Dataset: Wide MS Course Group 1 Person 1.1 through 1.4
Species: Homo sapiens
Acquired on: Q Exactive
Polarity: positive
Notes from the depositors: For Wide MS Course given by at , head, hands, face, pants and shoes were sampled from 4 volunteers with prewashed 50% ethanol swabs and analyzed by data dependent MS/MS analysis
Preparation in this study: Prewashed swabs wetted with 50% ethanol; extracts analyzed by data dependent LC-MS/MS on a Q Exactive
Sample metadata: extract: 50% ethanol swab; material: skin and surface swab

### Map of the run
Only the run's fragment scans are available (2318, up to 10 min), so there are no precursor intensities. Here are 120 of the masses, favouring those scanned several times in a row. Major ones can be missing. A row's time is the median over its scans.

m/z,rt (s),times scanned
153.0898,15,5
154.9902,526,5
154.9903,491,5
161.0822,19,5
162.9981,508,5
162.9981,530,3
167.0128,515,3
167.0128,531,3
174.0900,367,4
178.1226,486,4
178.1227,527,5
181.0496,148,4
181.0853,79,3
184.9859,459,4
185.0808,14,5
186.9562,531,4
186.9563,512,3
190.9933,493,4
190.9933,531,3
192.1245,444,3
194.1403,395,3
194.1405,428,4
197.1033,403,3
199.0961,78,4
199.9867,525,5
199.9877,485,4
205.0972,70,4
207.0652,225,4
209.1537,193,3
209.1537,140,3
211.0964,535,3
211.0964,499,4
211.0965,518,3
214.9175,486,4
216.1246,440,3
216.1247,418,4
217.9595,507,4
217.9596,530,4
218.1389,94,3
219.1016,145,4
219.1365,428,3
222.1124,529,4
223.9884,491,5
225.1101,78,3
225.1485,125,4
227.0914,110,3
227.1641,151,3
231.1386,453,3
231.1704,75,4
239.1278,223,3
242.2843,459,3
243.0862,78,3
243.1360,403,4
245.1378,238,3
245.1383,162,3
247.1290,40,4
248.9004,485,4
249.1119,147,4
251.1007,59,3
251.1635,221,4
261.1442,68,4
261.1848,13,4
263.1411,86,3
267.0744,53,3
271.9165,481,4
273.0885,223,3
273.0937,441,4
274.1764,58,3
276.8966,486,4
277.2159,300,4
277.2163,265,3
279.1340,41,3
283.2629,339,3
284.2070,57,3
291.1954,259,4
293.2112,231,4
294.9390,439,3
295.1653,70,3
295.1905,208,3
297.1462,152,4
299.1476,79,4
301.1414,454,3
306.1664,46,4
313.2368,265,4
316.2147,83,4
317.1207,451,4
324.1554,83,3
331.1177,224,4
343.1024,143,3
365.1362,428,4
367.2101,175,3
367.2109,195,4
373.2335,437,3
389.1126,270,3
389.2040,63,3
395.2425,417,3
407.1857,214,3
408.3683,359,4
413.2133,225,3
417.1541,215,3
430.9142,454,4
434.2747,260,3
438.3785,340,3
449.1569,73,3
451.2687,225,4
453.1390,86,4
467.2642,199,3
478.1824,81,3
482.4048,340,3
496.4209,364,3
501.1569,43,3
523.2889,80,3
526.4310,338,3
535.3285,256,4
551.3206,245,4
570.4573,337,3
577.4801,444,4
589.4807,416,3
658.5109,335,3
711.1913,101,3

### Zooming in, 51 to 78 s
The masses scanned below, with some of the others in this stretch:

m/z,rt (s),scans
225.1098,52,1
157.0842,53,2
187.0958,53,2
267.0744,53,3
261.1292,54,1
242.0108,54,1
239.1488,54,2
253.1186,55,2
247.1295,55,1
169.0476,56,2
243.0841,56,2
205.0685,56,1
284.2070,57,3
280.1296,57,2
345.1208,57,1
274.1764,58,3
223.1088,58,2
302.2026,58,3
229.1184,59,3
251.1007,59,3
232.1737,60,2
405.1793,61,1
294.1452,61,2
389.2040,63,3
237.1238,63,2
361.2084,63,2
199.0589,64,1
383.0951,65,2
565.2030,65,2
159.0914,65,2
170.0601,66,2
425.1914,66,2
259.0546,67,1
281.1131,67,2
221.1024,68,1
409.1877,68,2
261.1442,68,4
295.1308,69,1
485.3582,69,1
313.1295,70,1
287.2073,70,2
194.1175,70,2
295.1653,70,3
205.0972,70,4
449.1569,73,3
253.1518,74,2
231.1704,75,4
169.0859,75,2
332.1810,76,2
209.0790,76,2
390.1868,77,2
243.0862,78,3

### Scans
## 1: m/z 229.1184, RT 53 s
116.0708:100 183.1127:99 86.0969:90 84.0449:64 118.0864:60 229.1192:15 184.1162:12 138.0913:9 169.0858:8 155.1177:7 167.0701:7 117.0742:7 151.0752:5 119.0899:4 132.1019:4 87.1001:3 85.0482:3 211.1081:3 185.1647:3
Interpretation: C10H16N2O4, [M+H]+: Pyroglutamylvaline or an isomer (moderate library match). CC(C)C(NC(=O)C1CCC(=O)N1)C(=O)O.
Assigned peaks:
  84.0449 = C4H6NO+
  86.0969 = C5H12N+
  116.0708 = C5H10NO2+
  118.0864 = C5H12NO2+
  138.0913 = C8H12NO+
  155.1177 = C8H15N2O+
  183.1127 = C9H15N2O2+
  211.1081 = C10H15N2O3+
  229.1192 = precursor

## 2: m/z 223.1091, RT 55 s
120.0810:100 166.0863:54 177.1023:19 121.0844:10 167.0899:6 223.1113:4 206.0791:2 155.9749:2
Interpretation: Tentatively Glycyl-phenylalanine, NCC(=O)NC(Cc1ccccc1)C(=O)O or a related isomer (C11H14N2O3, [M+H]+). (p = 0.52).
Assigned peaks:
  120.0810 = C8H10N+
  166.0863 = C9H12NO2+
  177.1023 = C10H13N2O+
Candidates for C11H14N2O3 [M+H]+, with the chance of each:
  Glycyl-phenylalanine, NCC(=O)NC(Cc1ccccc1)C(=O)O: 0.11
  none of these: 0.89

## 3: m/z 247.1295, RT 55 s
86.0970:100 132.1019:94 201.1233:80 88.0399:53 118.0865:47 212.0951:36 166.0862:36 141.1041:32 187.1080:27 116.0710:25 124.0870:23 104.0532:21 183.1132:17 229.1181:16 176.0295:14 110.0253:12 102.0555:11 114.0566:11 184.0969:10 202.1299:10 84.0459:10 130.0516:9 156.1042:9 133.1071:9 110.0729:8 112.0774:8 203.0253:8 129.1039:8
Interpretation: Ion C10H19N2O5+, likely [M+H]+ of C10H18N2O5; structure open. (p = 0.98).
Assigned peaks:
  86.0970 = C5H12N+
  88.0399 = C3H6NO2+
  102.0555 = C4H8NO2+
  116.0710 = C5H10NO2+
  118.0865 = C5H12NO2+
  132.1019 = C6H14NO2+
  166.0862 = C9H12NO2+
  183.1132 = C9H15N2O2+
  184.0969 = C9H14NO3+
  187.1080 = C8H15N2O3+
  201.1233 = C9H17N2O3+
  229.1181 = C10H17N2O4+

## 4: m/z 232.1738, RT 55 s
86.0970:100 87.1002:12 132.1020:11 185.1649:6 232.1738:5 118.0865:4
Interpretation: Ion C11H23N2O3+, likely [M+H]+ of C11H22N2O3; structure open. (p = 0.93) Class: Carboxylic acids and derivatives. What was isolated is the M+1 isotope of that ion.

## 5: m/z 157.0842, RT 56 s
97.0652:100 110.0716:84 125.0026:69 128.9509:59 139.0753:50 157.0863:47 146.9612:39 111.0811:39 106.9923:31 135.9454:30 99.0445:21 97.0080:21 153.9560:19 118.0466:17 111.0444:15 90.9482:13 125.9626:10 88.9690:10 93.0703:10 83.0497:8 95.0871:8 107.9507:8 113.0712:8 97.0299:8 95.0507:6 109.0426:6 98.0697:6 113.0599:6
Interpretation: Best ion formula, uncertain: C6H14NaO3+. This spectrum alone may not be enough to confirm it.

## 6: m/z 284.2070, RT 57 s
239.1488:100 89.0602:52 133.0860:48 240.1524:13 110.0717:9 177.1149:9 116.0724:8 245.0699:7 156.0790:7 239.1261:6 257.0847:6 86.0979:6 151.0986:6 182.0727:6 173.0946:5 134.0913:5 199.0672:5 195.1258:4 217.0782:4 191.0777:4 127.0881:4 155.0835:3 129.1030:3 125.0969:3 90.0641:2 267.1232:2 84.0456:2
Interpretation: Tentatively 3,6,9,12,15-Pentaoxaheptadecan-1-ol, CCOCCOCCOCCOCCOCCO (C12H26O6, [M+NH4]+). (p = 0.50). Class: Organooxygen compounds. A better scan would help confirm this.
Assigned peaks:
  89.0602 = C4H9O2+
  133.0860 = C6H13O3+
  239.1488 = C10H23O6+
Candidates for C12H26O6 [M+NH4]+, with the chance of each:
  3,6,9,12,15-Pentaoxaheptadecan-1-ol, CCOCCOCCOCCOCCOCCO: 0.50
  none of these: 0.50

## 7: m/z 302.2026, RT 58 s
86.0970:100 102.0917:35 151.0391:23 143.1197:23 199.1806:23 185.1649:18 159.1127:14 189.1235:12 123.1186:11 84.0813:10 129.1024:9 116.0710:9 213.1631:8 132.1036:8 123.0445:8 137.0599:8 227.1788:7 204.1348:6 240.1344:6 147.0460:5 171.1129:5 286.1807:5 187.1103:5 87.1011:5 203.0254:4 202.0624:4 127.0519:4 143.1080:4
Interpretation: Low-mass fragments fit 129.1024 C6H13N2O+, 102.0917 C5H12NO+, 86.0970 C5H12N+, 84.0813 C5H10N+. Possible markers: 86.0970 (leucine or isoleucine immonium).

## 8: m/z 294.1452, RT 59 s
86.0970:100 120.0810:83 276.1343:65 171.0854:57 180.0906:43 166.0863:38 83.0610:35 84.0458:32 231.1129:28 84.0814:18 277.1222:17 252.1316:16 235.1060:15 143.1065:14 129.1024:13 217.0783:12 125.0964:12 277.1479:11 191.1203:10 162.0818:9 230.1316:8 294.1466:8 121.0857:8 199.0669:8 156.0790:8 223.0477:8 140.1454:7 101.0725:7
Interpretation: Tentatively Gln-Phe, NC(=O)CCC(N)C(=O)NC(Cc1ccccc1)C(=O)O or a related isomer (C14H19N3O4, [M+H]+). (p = 0.50). Class: Carboxylic acids and derivatives.
Assigned peaks:
  83.0610 = C4H7N2+
  84.0814 = C5H10N+
  86.0970 = C5H12N+
  120.0810 = C8H10N+
  125.0964 = C8H13O+
  129.1024 = C6H13N2O+
  143.1065 = C8H15O2+
  166.0863 = C9H12NO2+
  231.1129 = C13H15N2O2+
  276.1343 = C14H18N3O3+
  294.1466 = precursor
Candidates for C14H19N3O4 [M+H]+, with the chance of each:
  Gln-Phe, NC(=O)CCC(N)C(=O)NC(Cc1ccccc1)C(=O)O: 0.38
  none of these: 0.62

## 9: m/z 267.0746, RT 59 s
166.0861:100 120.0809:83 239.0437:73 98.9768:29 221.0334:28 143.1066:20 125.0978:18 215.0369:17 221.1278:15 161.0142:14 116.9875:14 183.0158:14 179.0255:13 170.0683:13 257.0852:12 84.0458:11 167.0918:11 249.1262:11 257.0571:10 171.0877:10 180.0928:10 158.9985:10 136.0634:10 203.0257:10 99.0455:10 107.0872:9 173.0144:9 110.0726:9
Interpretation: Precursor loses C2H4 to 239.0437, C2H6O to 221.0334. Low-mass fragments fit 171.0877 C6H11N4O2+, 120.0809 C8H10N+. Possible markers: 120.0809 (phenylalanine immonium). Ranked ion formulas (unconfirmed): C8H16N2O6P+ 0.11.

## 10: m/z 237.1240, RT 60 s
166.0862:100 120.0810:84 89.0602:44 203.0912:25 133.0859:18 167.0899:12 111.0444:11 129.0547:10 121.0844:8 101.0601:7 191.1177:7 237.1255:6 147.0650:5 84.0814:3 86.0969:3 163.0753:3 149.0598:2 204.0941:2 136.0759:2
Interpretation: Ion C12H17N2O3+, likely [M+H]+ of C12H16N2O3; structure open. (p = 0.85). Class: Carboxylic acids and derivatives. A better scan would help confirm this.
Assigned peaks:
  101.0601 = C5H9O2+
  111.0444 = C6H7O2+
  120.0810 = C8H10N+
  129.0547 = C6H9O3+
  166.0862 = C9H12NO2+
  191.1177 = C11H15N2O+
  237.1255 = precursor
Candidates for C12H16N2O3 [M+H]+, with the chance of each:
  2-[[2-(methylamino)acetyl]amino]-3-phenylpropanoic acid, CNCC(=O)NC(Cc1ccccc1)C(=O)O (in silico): 0.16
  beta-Ala-Phe, NCCC(=O)NC(Cc1ccccc1)C(=O)O: 0.03
  none of these: 0.81

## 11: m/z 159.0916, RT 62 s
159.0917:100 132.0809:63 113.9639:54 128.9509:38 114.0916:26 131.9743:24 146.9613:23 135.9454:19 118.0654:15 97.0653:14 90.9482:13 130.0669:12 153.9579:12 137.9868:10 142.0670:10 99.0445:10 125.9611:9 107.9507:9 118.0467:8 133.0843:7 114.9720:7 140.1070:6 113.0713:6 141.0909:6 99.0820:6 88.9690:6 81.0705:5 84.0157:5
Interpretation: Ion C10H11N2+, likely [M+H]+ of C10H10N2; structure open. Much of the strong signal is not assigned to this ion.

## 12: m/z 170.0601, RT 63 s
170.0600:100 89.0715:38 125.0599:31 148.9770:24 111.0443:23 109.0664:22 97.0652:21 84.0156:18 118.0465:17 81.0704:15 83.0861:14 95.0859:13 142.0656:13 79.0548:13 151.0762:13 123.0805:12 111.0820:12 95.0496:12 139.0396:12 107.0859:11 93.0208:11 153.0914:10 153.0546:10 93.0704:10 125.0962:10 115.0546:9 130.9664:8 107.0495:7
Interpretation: The ion is C11H8NO+. Another ion of the same compound would help confirm this. Much of the strong signal is not assigned to this ion.

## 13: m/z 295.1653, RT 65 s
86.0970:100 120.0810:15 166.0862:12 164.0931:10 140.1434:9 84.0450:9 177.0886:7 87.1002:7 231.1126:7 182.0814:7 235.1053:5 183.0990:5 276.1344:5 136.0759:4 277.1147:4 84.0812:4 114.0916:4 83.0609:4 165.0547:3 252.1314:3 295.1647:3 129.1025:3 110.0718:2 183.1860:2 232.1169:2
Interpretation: Tentatively H-Leu-Tyr-OH, CC(C)CC(N)C(=O)NC(Cc1ccc(O)cc1)C(=O)O or a related isomer (C15H22N2O4, [M+H]+). (p = 0.54). Class: Carboxylic acids and derivatives.
Assigned peaks:
  84.0450 = C4H6NO+
  86.0970 = C5H12N+
  120.0810 = C8H10N+
  136.0759 = C8H10NO+
  140.1434 = C9H18N+
  166.0862 = C9H12NO2+
  182.0814 = C9H12NO3+
  231.1126 = C13H15N2O2+
  295.1647 = precursor

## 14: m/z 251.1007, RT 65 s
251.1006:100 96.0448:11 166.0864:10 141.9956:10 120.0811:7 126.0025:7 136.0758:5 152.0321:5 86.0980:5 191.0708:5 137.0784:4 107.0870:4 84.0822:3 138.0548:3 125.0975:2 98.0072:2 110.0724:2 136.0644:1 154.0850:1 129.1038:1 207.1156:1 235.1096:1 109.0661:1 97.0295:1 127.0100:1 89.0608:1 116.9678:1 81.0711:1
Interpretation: Elutes with scan 1, and together they fit one molecule, C10H16N2O4, as [M+H]+ there and [M+Na]+ here. The ion is then C10H16N2NaO4+.

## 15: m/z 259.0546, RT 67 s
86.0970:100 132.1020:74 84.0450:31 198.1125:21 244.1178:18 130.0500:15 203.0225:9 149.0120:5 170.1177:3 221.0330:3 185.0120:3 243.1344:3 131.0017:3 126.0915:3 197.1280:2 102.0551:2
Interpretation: Low-mass fragments fit 130.0500 C5H8NO3+.

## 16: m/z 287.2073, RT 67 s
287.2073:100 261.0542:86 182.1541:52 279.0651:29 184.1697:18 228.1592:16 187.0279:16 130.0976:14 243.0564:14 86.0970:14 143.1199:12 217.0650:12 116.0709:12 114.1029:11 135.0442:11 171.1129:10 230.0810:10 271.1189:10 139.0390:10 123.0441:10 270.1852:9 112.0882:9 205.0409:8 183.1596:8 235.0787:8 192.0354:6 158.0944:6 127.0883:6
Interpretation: Low-mass fragments fit 171.1129 C8H15N2O2+, 130.0976 C5H12N3O+, 116.0709 C5H10NO2+, 86.0970 C5H12N+. Possible markers: 86.0970 (leucine or isoleucine immonium).

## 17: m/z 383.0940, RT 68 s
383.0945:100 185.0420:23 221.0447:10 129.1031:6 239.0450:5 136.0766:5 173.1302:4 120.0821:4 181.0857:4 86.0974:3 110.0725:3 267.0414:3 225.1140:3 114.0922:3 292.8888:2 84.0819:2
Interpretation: Low-mass fragments fit 129.1031 C6H13N2O+, 114.0922 C6H12NO+.

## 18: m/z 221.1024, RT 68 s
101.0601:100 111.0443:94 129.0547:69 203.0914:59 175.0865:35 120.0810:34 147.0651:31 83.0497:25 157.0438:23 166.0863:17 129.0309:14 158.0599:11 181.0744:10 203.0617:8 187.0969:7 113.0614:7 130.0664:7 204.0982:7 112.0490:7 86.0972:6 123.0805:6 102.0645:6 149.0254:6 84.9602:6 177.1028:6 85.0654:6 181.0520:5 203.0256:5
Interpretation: Precursor loses H2O to 203.0914. Ranked ion formulas (unconfirmed): C9H17O6+ 0.89. The first would be C9H16O6 as [M+H]+. Under C9H17O6+: fragment formulas: 203.0914 C9H15O5+, 147.0651 C6H11O4+, 129.0547 C6H9O3+, 123.0805 C8H11O+, 111.0443 C6H7O2+, 101.0601 C5H9O2+, 85.0654 C5H9O+, 83.0497 C5H7O+.

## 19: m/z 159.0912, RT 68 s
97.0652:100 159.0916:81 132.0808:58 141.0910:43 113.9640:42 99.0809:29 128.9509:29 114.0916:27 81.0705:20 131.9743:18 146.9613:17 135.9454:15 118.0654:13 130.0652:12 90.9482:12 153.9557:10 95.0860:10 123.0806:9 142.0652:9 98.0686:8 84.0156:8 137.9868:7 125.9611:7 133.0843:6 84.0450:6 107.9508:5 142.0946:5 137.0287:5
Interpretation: Best ion formula, uncertain: C10H11N2+. A better scan would help confirm this. Much of the strong signal is not assigned to this ion.

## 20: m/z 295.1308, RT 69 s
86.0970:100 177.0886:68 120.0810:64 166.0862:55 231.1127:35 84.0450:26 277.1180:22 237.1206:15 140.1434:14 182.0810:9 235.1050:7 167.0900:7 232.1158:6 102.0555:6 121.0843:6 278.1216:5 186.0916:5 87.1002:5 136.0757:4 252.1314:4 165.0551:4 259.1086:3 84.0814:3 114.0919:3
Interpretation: Low-mass fragments fit 140.1434 C9H18N+, 120.0810 C8H10N+, 102.0555 C4H8NO2+, 86.0970 C5H12N+, 84.0450 C4H6NO+. Possible markers: 120.0810 (phenylalanine immonium), 86.0970 (leucine or isoleucine immonium), 84.0450 (glutamate or glutamine fragment).

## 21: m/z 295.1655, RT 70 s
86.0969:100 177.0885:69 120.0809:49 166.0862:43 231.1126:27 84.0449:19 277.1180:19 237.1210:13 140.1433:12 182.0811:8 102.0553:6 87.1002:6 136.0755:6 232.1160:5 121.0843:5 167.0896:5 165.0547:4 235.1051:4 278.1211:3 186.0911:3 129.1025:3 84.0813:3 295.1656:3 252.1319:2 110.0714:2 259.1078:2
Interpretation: Tentatively H-Leu-Tyr-OH, CC(C)CC(N)C(=O)NC(Cc1ccc(O)cc1)C(=O)O or a related isomer (C15H22N2O4, [M+H]+). (p = 0.53). Class: Carboxylic acids and derivatives.
Assigned peaks:
  84.0449 = C4H6NO+
  86.0969 = C5H12N+
  102.0553 = C4H8NO2+
  120.0809 = C8H10N+
  136.0755 = C8H10NO+
  140.1433 = C9H18N+
  165.0547 = C9H9O3+
  166.0862 = C9H12NO2+
  182.0811 = C9H12NO3+
  231.1126 = C13H15N2O2+
  295.1656 = precursor

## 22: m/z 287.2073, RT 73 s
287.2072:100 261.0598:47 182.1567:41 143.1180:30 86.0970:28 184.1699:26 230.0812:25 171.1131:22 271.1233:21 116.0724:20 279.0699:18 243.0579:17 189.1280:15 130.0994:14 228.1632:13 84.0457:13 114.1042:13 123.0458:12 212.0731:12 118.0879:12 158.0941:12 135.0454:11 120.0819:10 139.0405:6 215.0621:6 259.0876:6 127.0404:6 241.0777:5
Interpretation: Low-mass fragments fit 171.1131 C8H15N2O2+, 143.1180 C7H15N2O+, 86.0970 C5H12N+. Possible markers: 86.0970 (leucine or isoleucine immonium).

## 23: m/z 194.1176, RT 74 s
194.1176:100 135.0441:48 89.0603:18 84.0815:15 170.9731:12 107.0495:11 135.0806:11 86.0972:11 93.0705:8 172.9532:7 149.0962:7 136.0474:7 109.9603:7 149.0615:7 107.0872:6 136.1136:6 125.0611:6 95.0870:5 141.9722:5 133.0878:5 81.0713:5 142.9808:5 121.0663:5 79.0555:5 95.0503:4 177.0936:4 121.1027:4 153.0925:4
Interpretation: Ion C11H16NO2+, likely [M+H]+ of C11H15NO2; structure open. (p = 0.81).
Assigned peaks:
  84.0815 = C5H10N+
  86.0972 = C5H12N+
  93.0705 = C7H9+
  107.0495 = C7H7O+
  135.0441 = C8H7O2+
  135.0806 = C9H11O+
  149.0962 = C10H13O+
  194.1176 = precursor

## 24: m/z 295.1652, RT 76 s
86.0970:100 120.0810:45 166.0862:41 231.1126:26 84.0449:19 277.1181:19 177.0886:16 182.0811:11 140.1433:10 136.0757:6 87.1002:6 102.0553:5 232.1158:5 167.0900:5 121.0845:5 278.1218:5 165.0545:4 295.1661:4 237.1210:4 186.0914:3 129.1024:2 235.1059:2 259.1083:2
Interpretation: Tentatively H-Leu-Tyr-OH, CC(C)CC(N)C(=O)NC(Cc1ccc(O)cc1)C(=O)O or a related isomer (C15H22N2O4, [M+H]+). (p = 0.54).
Assigned peaks:
  84.0449 = C4H6NO+
  86.0970 = C5H12N+
  102.0553 = C4H8NO2+
  120.0810 = C8H10N+
  136.0757 = C8H10NO+
  140.1433 = C9H18N+
  165.0545 = C9H9O3+
  166.0862 = C9H12NO2+
  182.0811 = C9H12NO3+
  231.1126 = C13H15N2O2+
  295.1661 = precursor

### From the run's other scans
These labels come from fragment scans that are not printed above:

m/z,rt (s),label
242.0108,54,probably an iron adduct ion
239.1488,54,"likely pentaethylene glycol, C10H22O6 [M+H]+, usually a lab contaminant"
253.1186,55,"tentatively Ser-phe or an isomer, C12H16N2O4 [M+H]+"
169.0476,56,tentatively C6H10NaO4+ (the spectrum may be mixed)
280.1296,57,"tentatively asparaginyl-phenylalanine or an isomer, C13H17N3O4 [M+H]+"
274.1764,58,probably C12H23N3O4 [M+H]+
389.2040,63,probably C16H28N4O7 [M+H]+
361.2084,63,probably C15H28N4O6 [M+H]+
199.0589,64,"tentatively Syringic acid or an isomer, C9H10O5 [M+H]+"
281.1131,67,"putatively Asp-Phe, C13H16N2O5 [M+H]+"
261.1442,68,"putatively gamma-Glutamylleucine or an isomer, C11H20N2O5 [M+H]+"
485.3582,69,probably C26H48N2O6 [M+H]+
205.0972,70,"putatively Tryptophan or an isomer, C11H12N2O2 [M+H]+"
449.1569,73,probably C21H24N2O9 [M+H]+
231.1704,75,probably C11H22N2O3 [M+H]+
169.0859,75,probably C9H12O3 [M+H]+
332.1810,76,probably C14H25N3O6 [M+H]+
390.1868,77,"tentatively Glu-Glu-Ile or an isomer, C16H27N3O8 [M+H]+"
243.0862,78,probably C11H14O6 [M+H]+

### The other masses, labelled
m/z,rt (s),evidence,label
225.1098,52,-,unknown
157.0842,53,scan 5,tentatively C6H14NaO3+
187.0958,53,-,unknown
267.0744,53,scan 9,unknown
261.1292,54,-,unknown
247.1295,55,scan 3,probably C10H18N2O5 [M+H]+
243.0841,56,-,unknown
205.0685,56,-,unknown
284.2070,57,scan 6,"tentatively 3,6,9,12,15-Pentaoxaheptadecan-1-ol, C12H26O6 [M+NH4]+, usually a lab contaminant"
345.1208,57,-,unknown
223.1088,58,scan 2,"tentatively Glycyl-phenylalanine or an isomer, C11H14N2O3 [M+H]+"
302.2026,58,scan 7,unknown
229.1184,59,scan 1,"tentatively Pyroglutamylvaline or an isomer, C10H16N2O4 [M+H]+"
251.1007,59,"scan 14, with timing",probably [M+Na]+ of the molecule that gives 229.1184 (tentatively Pyroglutamylvaline or an isomer)
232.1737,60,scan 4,perhaps an isotope peak of C11H23N2O3+
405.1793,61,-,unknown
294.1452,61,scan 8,"tentatively Gln-Phe or an isomer, C14H19N3O4 [M+H]+"
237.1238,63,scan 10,probably C12H16N2O3 [M+H]+
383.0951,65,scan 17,unknown
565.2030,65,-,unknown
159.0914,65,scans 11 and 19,probably C10H10N2 [M+H]+ (the spectrum may be mixed)
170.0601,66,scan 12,probably C11H8NO+ (the spectrum may be mixed)
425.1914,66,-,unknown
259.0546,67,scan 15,unknown
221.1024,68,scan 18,unknown
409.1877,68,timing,probably [2M+H]+ of the molecule that gives 205.0972 (putatively Tryptophan or an isomer)
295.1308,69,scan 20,unknown
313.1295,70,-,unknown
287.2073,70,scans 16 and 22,unknown
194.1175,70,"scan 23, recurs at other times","probably C11H15NO2 [M+H]+ (perhaps background, or a peak's tail)"
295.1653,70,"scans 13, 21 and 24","tentatively H-Leu-Tyr-OH or an isomer, C15H22N2O4 [M+H]+"
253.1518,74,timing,probably [M+Na]+ of the molecule that gives 231.1704 (C11H22N2O3)
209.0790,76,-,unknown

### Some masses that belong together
- At 59 s, 2 masses probably come from one molecule, tentatively Pyroglutamylvaline or an isomer (C10H16N2O4): 229.1184 [M+H]+ and 251.1007 [M+Na]+.
- At 70 s, 2 masses probably come from one molecule, putatively Tryptophan or an isomer (C11H12N2O2): 205.0972 [M+H]+ and 409.1877 [2M+H]+.
- At 75 s, 2 masses probably come from one molecule, C11H22N2O3: 231.1704 [M+H]+ and 253.1518 [M+Na]+.